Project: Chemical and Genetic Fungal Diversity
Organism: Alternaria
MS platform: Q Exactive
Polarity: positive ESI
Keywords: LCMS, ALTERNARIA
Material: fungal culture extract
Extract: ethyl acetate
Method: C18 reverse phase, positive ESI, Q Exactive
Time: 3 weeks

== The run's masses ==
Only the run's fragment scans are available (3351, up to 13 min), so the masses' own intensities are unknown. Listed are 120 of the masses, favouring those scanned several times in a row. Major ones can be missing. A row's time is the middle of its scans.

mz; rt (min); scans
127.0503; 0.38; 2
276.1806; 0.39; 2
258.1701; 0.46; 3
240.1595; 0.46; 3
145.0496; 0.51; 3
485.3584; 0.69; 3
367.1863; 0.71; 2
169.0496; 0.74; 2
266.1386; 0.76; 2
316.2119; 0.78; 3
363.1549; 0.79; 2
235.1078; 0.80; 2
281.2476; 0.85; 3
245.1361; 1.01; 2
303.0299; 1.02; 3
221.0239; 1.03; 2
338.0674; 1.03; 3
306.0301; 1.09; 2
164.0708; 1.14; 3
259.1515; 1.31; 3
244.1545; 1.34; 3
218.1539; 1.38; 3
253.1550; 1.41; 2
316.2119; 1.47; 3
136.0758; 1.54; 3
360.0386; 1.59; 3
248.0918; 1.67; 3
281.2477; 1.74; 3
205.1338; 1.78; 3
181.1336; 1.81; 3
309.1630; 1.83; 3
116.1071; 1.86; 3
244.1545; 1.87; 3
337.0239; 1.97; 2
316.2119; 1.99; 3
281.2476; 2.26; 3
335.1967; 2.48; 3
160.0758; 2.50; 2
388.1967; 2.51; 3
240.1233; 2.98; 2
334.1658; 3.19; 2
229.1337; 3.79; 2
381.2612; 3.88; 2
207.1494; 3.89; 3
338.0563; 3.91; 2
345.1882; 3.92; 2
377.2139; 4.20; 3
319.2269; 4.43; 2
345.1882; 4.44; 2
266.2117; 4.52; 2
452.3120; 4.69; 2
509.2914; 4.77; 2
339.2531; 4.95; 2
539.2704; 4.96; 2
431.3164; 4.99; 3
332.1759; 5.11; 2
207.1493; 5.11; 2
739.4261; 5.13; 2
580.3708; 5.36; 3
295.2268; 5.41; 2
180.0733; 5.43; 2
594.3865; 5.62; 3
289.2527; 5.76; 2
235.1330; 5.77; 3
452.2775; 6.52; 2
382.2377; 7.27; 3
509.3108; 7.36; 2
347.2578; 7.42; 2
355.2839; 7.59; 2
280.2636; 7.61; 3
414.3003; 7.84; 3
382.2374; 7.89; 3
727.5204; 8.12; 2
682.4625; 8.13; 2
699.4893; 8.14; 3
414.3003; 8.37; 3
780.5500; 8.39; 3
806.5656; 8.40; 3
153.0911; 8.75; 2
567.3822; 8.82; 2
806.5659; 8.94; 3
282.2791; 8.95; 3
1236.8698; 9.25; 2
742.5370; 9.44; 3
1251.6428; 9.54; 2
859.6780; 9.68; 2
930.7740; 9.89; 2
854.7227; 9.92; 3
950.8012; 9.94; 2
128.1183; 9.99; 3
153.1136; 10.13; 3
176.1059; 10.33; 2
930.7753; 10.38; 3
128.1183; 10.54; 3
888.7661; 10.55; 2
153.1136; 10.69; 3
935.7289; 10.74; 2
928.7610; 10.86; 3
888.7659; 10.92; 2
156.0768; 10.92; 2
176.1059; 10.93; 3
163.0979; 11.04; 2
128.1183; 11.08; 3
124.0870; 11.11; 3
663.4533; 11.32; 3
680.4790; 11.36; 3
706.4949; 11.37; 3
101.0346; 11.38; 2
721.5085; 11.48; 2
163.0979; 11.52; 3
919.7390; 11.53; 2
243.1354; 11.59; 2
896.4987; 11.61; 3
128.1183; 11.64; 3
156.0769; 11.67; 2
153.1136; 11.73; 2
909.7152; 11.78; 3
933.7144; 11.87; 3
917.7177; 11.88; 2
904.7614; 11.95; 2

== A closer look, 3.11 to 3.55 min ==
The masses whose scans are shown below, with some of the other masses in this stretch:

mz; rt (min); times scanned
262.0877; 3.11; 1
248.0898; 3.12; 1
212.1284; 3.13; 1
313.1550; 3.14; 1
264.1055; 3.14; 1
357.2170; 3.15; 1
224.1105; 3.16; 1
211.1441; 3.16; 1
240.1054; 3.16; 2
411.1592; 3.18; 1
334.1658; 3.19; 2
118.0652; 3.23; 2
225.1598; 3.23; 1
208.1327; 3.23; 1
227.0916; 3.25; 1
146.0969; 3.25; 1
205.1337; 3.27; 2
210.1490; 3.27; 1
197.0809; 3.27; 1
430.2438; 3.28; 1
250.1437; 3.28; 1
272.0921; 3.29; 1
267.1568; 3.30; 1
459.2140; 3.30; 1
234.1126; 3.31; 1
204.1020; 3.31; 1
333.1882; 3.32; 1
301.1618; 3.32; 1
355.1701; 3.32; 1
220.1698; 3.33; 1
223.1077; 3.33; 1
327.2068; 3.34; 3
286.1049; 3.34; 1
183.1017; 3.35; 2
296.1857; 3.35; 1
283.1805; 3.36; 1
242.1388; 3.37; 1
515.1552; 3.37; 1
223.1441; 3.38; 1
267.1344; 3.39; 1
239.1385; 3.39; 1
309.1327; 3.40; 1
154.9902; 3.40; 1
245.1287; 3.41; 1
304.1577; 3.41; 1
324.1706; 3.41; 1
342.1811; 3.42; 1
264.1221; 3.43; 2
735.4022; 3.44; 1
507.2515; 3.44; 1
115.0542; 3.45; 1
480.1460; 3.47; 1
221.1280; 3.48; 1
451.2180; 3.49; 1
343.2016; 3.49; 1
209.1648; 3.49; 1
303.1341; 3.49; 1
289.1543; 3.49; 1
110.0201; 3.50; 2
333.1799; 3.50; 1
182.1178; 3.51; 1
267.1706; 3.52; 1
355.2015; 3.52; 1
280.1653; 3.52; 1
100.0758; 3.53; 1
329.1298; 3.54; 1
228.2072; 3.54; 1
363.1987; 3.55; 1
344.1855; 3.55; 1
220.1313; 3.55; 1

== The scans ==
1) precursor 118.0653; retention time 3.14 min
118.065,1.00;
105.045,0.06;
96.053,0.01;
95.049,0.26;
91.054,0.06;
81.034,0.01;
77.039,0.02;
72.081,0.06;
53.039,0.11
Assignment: The ion is C8H8N+.

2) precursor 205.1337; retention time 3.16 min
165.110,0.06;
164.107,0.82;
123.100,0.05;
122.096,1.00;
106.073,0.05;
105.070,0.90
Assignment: The ion is C12H17N2O+.
Peak formulas, by exact mass: m/z 164.107 C10H14NO+ (C2H3N lost); m/z 122.096 C8H12N+ (C4H5NO lost); m/z 105.070 C8H9+ (C4H8N2O lost)

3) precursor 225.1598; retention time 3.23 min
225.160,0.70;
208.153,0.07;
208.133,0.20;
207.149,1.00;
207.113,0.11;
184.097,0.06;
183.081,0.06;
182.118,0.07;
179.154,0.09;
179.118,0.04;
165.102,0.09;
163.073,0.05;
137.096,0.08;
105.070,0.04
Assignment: The ion is C12H21N2O2+.
Peak formulas, by exact mass: m/z 225.160 precursor; m/z 208.133 C12H18NO2+ (NH3 lost); m/z 207.149 C12H19N2O+ (H2O lost); m/z 182.118 C10H16NO2+ (C2H5N lost); m/z 179.154 C11H19N2+ (CH2O2 lost); m/z 165.102 C9H13N2O+ (C3H8O lost); m/z 137.096 C9H13O+ (C3H8N2O lost)

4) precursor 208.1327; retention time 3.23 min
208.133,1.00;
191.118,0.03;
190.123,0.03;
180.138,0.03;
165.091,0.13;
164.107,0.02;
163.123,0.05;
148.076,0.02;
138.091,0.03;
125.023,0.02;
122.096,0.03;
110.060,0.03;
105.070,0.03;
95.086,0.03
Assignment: The ion is C12H18NO2+.
Peak formulas, by exact mass: m/z 208.133 precursor; m/z 190.123 C12H16NO+ (H2O lost); m/z 180.138 C11H18NO+ (CO lost); m/z 165.091 C10H13O2+ (C2H5N lost); m/z 164.107 C10H14NO+ (C2H4O lost); m/z 148.076 C9H10NO+ (C3H8O lost); m/z 138.091 C8H12NO+ (C4H6O lost); m/z 122.096 C8H12N+ (C4H6O2 lost); m/z 110.060 C6H8NO+ (C6H10O lost); m/z 105.070 C8H9+ (C4H9NO2 lost); m/z 95.086 C7H11+ (C5H7NO2 lost)

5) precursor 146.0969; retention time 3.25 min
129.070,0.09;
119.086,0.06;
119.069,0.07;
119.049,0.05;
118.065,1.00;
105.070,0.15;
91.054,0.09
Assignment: Best ion formula, uncertain: C10H12N+.
Peak formulas, by exact mass: m/z 129.070 C10H9+ (NH3 lost); m/z 119.086 C9H11+ (HCN lost); m/z 118.065 C8H8N+ (C2H4 lost); m/z 105.070 C8H9+ (C2H3N lost); m/z 91.054 C7H7+ (C3H5N lost)

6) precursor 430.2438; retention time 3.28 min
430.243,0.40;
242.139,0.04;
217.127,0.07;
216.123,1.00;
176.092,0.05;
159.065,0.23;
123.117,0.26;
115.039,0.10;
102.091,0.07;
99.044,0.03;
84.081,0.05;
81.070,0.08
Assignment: [M+H]+ of C21H35NO8, probably COC(=O)CCC(=O)OCCN1C(C)(C)CC(OC(=O)CCC(=O)OC)CC1(C)C. Likely class: Carboxylic acids and derivatives.
Peak formulas, by exact mass: m/z 430.243 precursor; m/z 242.139 C12H20NO4+ (C9H16O4 lost); m/z 216.123 C10H18NO4+; m/z 176.092 C7H14NO4+; m/z 159.065 C7H11O4+; m/z 123.117 C9H15+; m/z 115.039 C5H7O3+; m/z 102.091 C5H12NO+; m/z 84.081 C5H10N+ tetrahydropyridinium (piperidine type); m/z 81.070 C6H9+
Candidates for C21H35NO8 [M+H]+, with the chance of each: COC(=O)CCC(=O)OCCN1C(C)(C)CC(OC(=O)CCC(=O)OC)CC1(C)C (78%); something else (22%)

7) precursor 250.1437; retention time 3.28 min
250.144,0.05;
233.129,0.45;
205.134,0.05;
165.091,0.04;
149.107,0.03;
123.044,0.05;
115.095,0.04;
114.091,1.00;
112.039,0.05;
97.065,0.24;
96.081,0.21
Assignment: The ion is C14H20NO3+.
Peak formulas, by exact mass: m/z 250.144 precursor; m/z 123.044 C7H7O2+ (C7H13NO lost); m/z 114.091 C6H12NO+ (C8H8O2 lost); m/z 112.039 C5H6NO2+ (C9H14O lost); m/z 97.065 C6H9O+ (C8H11NO2 lost); m/z 96.081 C6H10N+ (C8H10O3 lost)

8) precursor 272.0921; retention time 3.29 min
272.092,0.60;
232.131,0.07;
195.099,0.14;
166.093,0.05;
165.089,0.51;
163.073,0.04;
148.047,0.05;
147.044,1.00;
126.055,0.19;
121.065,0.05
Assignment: [M+H]+ of C15H13NO4; best candidate, uncertain: N-(3,4-dihydroxyphenyl)-3-(4-hydroxyphenyl)prop-2-enamide, O=C(C=Cc1ccc(O)cc1)Nc1ccc(O)c(O)c1.
Peak formulas, by exact mass: m/z 272.092 precursor; m/z 147.044 C9H7O2+ (C6H7NO2 lost); m/z 126.055 C6H8NO2+ (C9H6O2 lost); m/z 121.065 C8H9O+ (C7H5NO3 lost)
Candidates for C15H13NO4 [M+H]+, with the chance of each: N-(3,4-dihydroxyphenyl)-3-(4-hydroxyphenyl)prop-2-enamide, O=C(C=Cc1ccc(O)cc1)Nc1ccc(O)c(O)c1 (66%); something else (34%)

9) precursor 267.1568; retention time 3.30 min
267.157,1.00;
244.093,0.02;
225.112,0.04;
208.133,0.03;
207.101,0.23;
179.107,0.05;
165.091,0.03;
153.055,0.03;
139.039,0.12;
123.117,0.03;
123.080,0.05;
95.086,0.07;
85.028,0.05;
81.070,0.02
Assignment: Best ion formula, uncertain: C13H24NaO4+. This ion alone may not settle the call.

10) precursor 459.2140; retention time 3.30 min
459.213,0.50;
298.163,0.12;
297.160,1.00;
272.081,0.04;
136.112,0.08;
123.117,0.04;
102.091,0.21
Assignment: By mass alone: 136.112 C9H14N+, 102.091 C5H12NO+.

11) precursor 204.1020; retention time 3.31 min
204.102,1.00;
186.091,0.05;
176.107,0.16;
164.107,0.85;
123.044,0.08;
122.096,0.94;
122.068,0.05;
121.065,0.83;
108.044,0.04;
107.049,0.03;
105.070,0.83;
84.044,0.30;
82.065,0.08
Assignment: The ion is C12H14NO2+.
Peak formulas, by exact mass: m/z 204.102 precursor; m/z 186.091 C12H12NO+ (H2O lost); m/z 176.107 C11H14NO+ (CO lost); m/z 123.044 C7H7O2+ (C5H7N lost); m/z 122.096 C8H12N+ (C4H2O2 lost); m/z 121.065 C8H9O+ (C4H5NO lost); m/z 105.070 C8H9+ (C4H5NO2 lost); m/z 84.044 C4H6NO+ (C8H8O lost); m/z 82.065 C5H8N+ (C7H6O2 lost)

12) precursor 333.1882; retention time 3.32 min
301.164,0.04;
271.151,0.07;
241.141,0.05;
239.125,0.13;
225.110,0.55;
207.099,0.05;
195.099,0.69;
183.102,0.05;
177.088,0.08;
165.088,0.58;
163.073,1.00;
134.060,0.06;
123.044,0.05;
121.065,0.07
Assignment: Tentatively COCNc1nc(N(CO)COC)nc(N(COC)COC)n1 or a related isomer (C12H24N6O5, [M+H]+).
Peak formulas, by exact mass: m/z 271.151 C10H19N6O3+ (C2H6O2 lost); m/z 241.141 C9H17N6O2+ (C3H8O3 lost); m/z 239.125 C9H15N6O2+; m/z 177.088 C7H9N6+; m/z 165.088 C6H9N6+; m/z 163.073 C6H7N6+; m/z 134.060 C8H8NO+; m/z 123.044 C7H7O2+; m/z 121.065 C8H9O+

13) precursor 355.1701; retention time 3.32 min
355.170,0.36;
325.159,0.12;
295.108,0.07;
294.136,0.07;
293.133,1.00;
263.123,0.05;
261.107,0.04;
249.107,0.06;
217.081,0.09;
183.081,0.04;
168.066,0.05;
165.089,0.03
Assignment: Comes out with scan 12, and the two masses fit one molecule, C12H24N6O5, as [M+H]+ there and [M+Na]+ here. That would make the ion C12H24N6NaO5+.
Peak formulas, by exact mass: m/z 355.170 precursor; m/z 325.159 C11H22N6NaO4+ (CH2O lost); m/z 293.133 C10H18N6NaO3+ (C2H6O2 lost); m/z 263.123 C9H16N6NaO2+ (C3H8O3 lost); m/z 249.107 C8H14N6NaO2+ (C4H10O3 lost); m/z 168.066 C8H10NO3+ (C4H14N5NaO2 lost)
Candidates for C12H24N6O5 [M+Na]+, with the chance of each: COCN(COC)c1nc(NCO)nc(N(COC)COC)n1 (20%); COCNc1nc(N(CO)COC)nc(N(COC)COC)n1 (15%); something else (65%)

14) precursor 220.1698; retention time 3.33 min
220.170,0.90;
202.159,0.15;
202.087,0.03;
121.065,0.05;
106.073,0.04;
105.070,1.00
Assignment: Ion C14H22NO+, likely [M+H]+ of C14H21NO; structure open.
Peak formulas, by exact mass: m/z 220.170 precursor; m/z 202.159 C14H20N+ (H2O lost); m/z 121.065 C8H9O+ (C6H13N lost); m/z 105.070 C8H9+ (C6H13NO lost)
Candidates for C14H21NO [M+H]+, with the chance of each: 3-methyl-N-(2-phenylethyl)pentanamide, CCC(C)CC(=O)NCCc1ccccc1 (7%); Phenylethylamide 219.2, CCCCCC(=O)NCCc1ccccc1 (5%); something else (88%)

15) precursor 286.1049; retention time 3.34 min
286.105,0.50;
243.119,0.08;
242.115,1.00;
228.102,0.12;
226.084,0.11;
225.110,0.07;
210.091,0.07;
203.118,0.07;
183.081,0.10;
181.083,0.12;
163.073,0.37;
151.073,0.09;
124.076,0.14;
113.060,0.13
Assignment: Ion C14H17NNaO4+, likely [M+Na]+ of C14H17NO4; structure open.
Peak formulas, by exact mass: m/z 286.105 precursor; m/z 242.115 C13H17NNaO2+ (CO2 lost); m/z 228.102 C14H14NO2+; m/z 226.084 C12H13NNaO2+ (C2H4O2 lost); m/z 210.091 C14H12NO+; m/z 183.081 C13H11O+; m/z 181.083 C8H14NaO3+ (C6H3NO lost); m/z 163.073 C8H12NaO2+ (C6H5NO2 lost); m/z 151.073 C7H12NaO2+ (C7H5NO2 lost); m/z 124.076 C7H10NO+ (C7H7NaO3 lost); m/z 113.060 C6H9O2+ (C8H8NNaO2 lost)

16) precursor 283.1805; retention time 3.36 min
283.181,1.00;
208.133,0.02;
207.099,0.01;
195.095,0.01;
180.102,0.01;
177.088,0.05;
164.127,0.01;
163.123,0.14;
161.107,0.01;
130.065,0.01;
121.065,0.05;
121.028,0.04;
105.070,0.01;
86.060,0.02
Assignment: Ion C18H23N2O+, likely [M+H]+ of C18H22N2O; structure open.
Peak formulas, by exact mass: m/z 283.181 precursor; m/z 163.123 C10H15N2+ (C8H8O lost); m/z 161.107 C10H13N2+ (C8H10O lost); m/z 130.065 C9H8N+ (C9H15NO lost); m/z 121.065 C8H9O+ (C10H14N2 lost); m/z 105.070 C8H9+ (C10H14N2O lost); m/z 86.060 C4H8NO+ (C14H15N lost)
Candidates for C18H22N2O [M+H]+, with the chance of each: 4-methyl-2-[(4-phenylpiperazin-1-yl)methyl]phenol, Cc1ccc(O)c(CN2CCN(c3ccccc3)CC2)c1 (11%); something else (89%)

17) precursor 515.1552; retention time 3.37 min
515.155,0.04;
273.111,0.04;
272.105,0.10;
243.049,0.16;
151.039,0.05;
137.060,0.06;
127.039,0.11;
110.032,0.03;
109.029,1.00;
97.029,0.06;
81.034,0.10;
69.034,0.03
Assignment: By mass alone: 137.060 C8H9O2+, 127.039 C6H7O3+, 109.029 C6H5O2+, 97.029 C5H5O2+, 81.034 C5H5O+.

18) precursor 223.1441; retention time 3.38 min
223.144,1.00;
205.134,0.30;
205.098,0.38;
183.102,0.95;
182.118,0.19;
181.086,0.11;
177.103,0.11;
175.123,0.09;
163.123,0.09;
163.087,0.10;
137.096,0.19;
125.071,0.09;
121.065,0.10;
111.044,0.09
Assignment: Best ion formula, uncertain: C12H19N2O2+.

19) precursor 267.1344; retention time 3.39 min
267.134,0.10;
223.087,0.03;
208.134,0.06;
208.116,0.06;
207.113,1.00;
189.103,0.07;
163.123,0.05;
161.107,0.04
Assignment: Best ion formula, uncertain: C13H19N2O4+.
Peak formulas, by exact mass: m/z 267.134 precursor; m/z 208.134 C12H18NO2+ (CHNO2 lost); m/z 207.113 C11H15N2O2+ (C2H4O2 lost); m/z 189.103 C11H13N2O+ (C2H6O3 lost); m/z 163.123 C10H15N2+ (C3H4O4 lost); m/z 161.107 C10H13N2+ (C3H6O4 lost)

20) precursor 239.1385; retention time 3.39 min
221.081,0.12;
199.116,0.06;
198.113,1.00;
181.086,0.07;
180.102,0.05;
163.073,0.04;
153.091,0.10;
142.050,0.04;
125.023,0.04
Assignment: Best ion formula, uncertain: C12H19N2O3+.
Peak formulas, by exact mass: m/z 198.113 C10H16NO3+ (C2H3N lost); m/z 181.086 C10H13O3+ (C2H6N2 lost); m/z 180.102 C10H14NO2+ (C2H5NO lost); m/z 153.091 C9H13O2+ (C3H6N2O lost); m/z 142.050 C6H8NO3+ (C6H11N lost)

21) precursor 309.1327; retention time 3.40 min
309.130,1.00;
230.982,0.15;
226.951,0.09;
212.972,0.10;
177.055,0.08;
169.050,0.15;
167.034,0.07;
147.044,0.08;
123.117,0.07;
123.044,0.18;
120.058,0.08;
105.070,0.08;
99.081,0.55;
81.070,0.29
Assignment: Candidate ion formulas, none certain: C16H21O6+ 0.14. By mass alone: 169.050 C8H9O4+, 123.117 C9H15+, 123.044 C7H7O2+, 105.070 C8H9+, 99.081 C6H11O+, 81.070 C6H9+.

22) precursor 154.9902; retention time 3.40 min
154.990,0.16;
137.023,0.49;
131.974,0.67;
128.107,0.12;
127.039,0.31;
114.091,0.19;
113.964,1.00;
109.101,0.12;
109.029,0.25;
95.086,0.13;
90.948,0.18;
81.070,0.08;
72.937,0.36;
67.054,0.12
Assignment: Likely iron adduct ion: FeC4H7N2O+.

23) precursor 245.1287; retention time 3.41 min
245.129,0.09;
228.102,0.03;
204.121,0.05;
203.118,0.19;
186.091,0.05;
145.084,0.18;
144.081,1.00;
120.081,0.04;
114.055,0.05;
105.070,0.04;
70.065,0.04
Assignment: The ion is C14H17N2O2+.
Peak formulas, by exact mass: m/z 245.129 precursor; m/z 203.118 C12H15N2O+ (C2H2O lost); m/z 186.091 C12H12NO+ (C2H5NO lost); m/z 144.081 C10H10N+ (C4H7NO2 lost); m/z 120.081 C8H10N+ (C6H7NO2 lost); m/z 114.055 C5H8NO2+ (C9H9N lost)

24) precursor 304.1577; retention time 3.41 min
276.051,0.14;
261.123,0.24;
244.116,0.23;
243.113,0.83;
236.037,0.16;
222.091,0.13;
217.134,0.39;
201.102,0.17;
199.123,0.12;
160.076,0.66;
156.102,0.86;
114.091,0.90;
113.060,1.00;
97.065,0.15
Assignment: Best ion formula, uncertain: C14H26NO4S+.
Peak formulas, by exact mass: m/z 160.076 C10H10NO+; m/z 156.102 C8H14NO2+ (C6H12O2S lost); m/z 114.091 C6H12NO+ (C8H14O3S lost); m/z 113.060 C6H9O2+ (C8H17NO2S lost); m/z 97.065 C6H9O+

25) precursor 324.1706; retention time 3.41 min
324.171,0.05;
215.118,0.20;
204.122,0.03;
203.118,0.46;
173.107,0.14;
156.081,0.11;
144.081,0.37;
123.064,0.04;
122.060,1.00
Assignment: Ion C19H22N3O2+, likely [M+H]+ of C19H21N3O2; structure open.
Peak formulas, by exact mass: m/z 324.171 precursor; m/z 215.118 C13H15N2O+ (C6H7NO lost); m/z 203.118 C12H15N2O+ (C7H7NO lost); m/z 173.107 C11H13N2+ (C8H9NO2 lost); m/z 156.081 C11H10N+ (C8H12N2O2 lost); m/z 144.081 C10H10N+ (C9H12N2O2 lost); m/z 122.060 C7H8NO+

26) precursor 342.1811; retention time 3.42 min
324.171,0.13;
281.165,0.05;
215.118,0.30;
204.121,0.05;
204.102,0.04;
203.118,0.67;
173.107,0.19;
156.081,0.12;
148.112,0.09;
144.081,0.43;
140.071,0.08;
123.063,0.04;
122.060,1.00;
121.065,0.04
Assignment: Best ion formula, uncertain: C19H24N3O3+.
Peak formulas, by exact mass: m/z 324.171 C19H22N3O2+ (H2O lost); m/z 281.165 C18H21N2O+ (CH3NO2 lost); m/z 215.118 C13H15N2O+ (C6H9NO2 lost); m/z 204.102 C12H14NO2+ (C7H10N2O lost); m/z 203.118 C12H15N2O+ (C7H9NO2 lost); m/z 173.107 C11H13N2+ (C8H11NO3 lost); m/z 156.081 C11H10N+ (C8H14N2O3 lost); m/z 148.112 C10H14N+ (C9H10N2O3 lost); m/z 144.081 C10H10N+ (C9H14N2O3 lost); m/z 140.071 C7H10NO2+; m/z 122.060 C7H8NO+

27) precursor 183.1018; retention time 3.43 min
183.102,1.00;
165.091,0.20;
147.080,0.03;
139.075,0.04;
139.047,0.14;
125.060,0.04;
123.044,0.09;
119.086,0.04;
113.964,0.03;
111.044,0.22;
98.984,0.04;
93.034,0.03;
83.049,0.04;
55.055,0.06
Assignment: The ion is C10H15O3+.
Peak formulas, by exact mass: m/z 183.102 precursor; m/z 165.091 C10H13O2+ (H2O lost); m/z 147.080 C10H11O+ (2 H2O lost); m/z 139.075 C8H11O2+ (C2H4O lost); m/z 125.060 C7H9O2+ (C3H6O lost); m/z 123.044 C7H7O2+ (C3H8O lost); m/z 119.086 C9H11+ (CH2O2 + H2O lost); m/z 111.044 C6H7O2+ (C4H8O lost); m/z 93.034 C6H5O+ (C4H10O2 lost); m/z 83.049 C5H7O+ (C5H8O2 lost); m/z 55.055 C4H7+ (C6H8O3 lost)

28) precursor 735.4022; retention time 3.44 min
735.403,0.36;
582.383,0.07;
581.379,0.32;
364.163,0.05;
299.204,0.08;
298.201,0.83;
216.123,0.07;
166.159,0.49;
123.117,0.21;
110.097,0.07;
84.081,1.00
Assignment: By mass alone: 166.159 C11H20N+, 123.117 C9H15+, 110.097 C7H12N+, 84.081 C5H10N+. Commonly read as 84.081 (lysine or pipecolate immonium), though other structures fit.

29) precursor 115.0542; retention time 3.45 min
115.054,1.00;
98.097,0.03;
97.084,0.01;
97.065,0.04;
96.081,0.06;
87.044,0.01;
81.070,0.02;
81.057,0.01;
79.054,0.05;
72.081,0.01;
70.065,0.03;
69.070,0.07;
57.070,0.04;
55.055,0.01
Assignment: Unassigned.

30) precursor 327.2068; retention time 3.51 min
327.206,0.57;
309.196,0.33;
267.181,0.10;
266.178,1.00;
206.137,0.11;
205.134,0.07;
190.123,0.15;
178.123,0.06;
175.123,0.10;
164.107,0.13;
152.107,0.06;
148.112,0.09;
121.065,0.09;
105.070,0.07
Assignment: Ion C20H27N2O2+, likely [M+H]+ of C20H26N2O2; structure open.
Peak formulas, by exact mass: m/z 327.206 precursor; m/z 309.196 C20H25N2O+ (H2O lost); m/z 266.178 C18H22N2+•; m/z 205.134 C12H17N2O+ (C8H10O lost); m/z 190.123 C12H16NO+ (C8H11NO lost); m/z 178.123 C11H16NO+ (C9H11NO lost); m/z 175.123 C11H15N2+ (C9H12O2 lost); m/z 164.107 C10H14NO+ (C10H13NO lost); m/z 152.107 C9H14NO+ (C11H13NO lost); m/z 148.112 C10H14N+ (C10H13NO2 lost); m/z 121.065 C8H9O+; m/z 105.070 C8H9+

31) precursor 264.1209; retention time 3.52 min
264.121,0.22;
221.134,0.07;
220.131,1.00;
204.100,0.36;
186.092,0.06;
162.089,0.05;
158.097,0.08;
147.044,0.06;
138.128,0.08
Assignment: Ion C12H19NNaO4+, likely [M+Na]+ of C12H19NO4; structure open.
Peak formulas, by exact mass: m/z 264.121 precursor; m/z 220.131 C11H19NNaO2+ (CO2 lost); m/z 204.100 C10H15NNaO2+ (C2H4O2 lost); m/z 186.092 C12H12NO+; m/z 162.089 C8H13NNaO+ (C4H6O3 lost); m/z 158.097 C11H12N+; m/z 147.044 C9H7O2+; m/z 138.128 C9H16N+ (C3H3NaO4 lost)

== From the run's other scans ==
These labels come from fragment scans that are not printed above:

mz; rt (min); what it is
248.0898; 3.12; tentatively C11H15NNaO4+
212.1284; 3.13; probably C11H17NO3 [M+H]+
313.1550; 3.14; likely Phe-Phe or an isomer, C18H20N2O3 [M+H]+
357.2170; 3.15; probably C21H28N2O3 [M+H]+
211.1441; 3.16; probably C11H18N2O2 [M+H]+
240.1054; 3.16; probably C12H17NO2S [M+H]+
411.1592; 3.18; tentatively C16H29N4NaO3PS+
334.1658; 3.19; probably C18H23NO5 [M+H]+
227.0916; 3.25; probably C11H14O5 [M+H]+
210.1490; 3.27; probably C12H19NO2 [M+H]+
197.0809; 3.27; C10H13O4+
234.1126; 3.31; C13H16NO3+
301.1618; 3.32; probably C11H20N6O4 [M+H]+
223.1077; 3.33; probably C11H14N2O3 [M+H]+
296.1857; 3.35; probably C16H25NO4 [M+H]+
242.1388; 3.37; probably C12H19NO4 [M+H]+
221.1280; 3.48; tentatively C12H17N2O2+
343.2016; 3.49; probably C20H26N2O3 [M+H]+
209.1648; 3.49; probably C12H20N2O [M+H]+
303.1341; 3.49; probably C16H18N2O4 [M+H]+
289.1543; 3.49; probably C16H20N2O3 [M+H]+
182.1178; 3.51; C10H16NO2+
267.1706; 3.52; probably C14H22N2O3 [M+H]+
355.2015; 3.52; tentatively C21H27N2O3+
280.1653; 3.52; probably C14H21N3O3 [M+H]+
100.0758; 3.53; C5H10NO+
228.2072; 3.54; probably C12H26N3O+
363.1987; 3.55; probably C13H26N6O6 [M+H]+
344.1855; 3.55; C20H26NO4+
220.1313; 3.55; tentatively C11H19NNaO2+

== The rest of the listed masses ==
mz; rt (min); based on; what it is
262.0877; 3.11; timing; probably [M+Na]+ of the molecule that gives 240.1054 (C12H17NO2S)
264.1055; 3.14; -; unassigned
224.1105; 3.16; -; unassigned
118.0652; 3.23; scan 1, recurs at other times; probably C8H8N+ (perhaps background, or a peak's tail)
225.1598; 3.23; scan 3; C12H21N2O2+
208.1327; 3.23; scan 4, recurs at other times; C12H18NO2+ (perhaps background, or a peak's tail)
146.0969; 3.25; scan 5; tentatively C10H12N+
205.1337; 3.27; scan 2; C12H17N2O+
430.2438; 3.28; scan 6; likely COC(=O)CCC(=O)OCCN1C(C)(C)CC(OC(=O)CCC(=O)OC)CC1(C)C, C21H35NO8 [M+H]+, usually a lab contaminant
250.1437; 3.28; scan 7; C14H20NO3+
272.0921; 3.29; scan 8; tentatively N-(3,4-dihydroxyphenyl)-3-(4-hydroxyphenyl)prop-2-enamide, C15H13NO4 [M+H]+
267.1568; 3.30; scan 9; tentatively C13H24NaO4+
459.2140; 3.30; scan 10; unassigned
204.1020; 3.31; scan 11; C12H14NO2+
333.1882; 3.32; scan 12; tentatively COCNc1nc(N(CO)COC)nc(N(COC)COC)n1 or an isomer, C12H24N6O5 [M+H]+, usually a lab contaminant
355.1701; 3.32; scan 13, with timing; probably [M+Na]+ of the molecule that gives 333.1882 (tentatively COCNc1nc(N(CO)COC)nc(N(COC)COC)n1 or an isomer), usually a lab contaminant
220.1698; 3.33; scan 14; probably C14H21NO [M+H]+
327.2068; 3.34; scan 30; probably C20H26N2O2 [M+H]+
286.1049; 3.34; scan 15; probably C14H17NO4 [M+Na]+
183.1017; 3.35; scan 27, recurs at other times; C10H15O3+ (perhaps background, or a peak's tail)
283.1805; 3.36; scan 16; probably C18H22N2O [M+H]+
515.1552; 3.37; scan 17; unassigned
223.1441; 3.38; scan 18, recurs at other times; tentatively C12H19N2O2+ (perhaps background, or a peak's tail)
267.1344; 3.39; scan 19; tentatively C13H19N2O4+
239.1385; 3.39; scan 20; tentatively C12H19N2O3+
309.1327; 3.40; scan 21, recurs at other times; unassigned (perhaps background, or a peak's tail)
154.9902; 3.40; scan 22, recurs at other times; probably an iron adduct ion (perhaps background, or a peak's tail)
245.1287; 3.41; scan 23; C14H17N2O2+
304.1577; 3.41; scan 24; tentatively C14H26NO4S+
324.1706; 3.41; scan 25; probably C19H21N3O2 [M+H]+
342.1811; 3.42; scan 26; tentatively C19H24N3O3+
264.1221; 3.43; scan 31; probably C12H19NO4 [M+Na]+
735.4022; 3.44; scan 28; unassigned
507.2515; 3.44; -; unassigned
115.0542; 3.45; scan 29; unassigned
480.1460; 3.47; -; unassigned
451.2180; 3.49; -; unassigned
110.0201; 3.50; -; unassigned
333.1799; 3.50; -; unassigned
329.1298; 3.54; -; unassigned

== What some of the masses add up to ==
- At 3.16 min, 2 masses probably come from one molecule, C12H17NO2S: 240.1054 [M+H]+ and 262.0877 [M+Na]+.
- At 3.32 min, 2 masses probably come from one molecule, tentatively COCNc1nc(N(CO)COC)nc(N(COC)COC)n1 or an isomer (C12H24N6O5), usually a lab contaminant: 333.1882 [M+H]+ and 355.1701 [M+Na]+.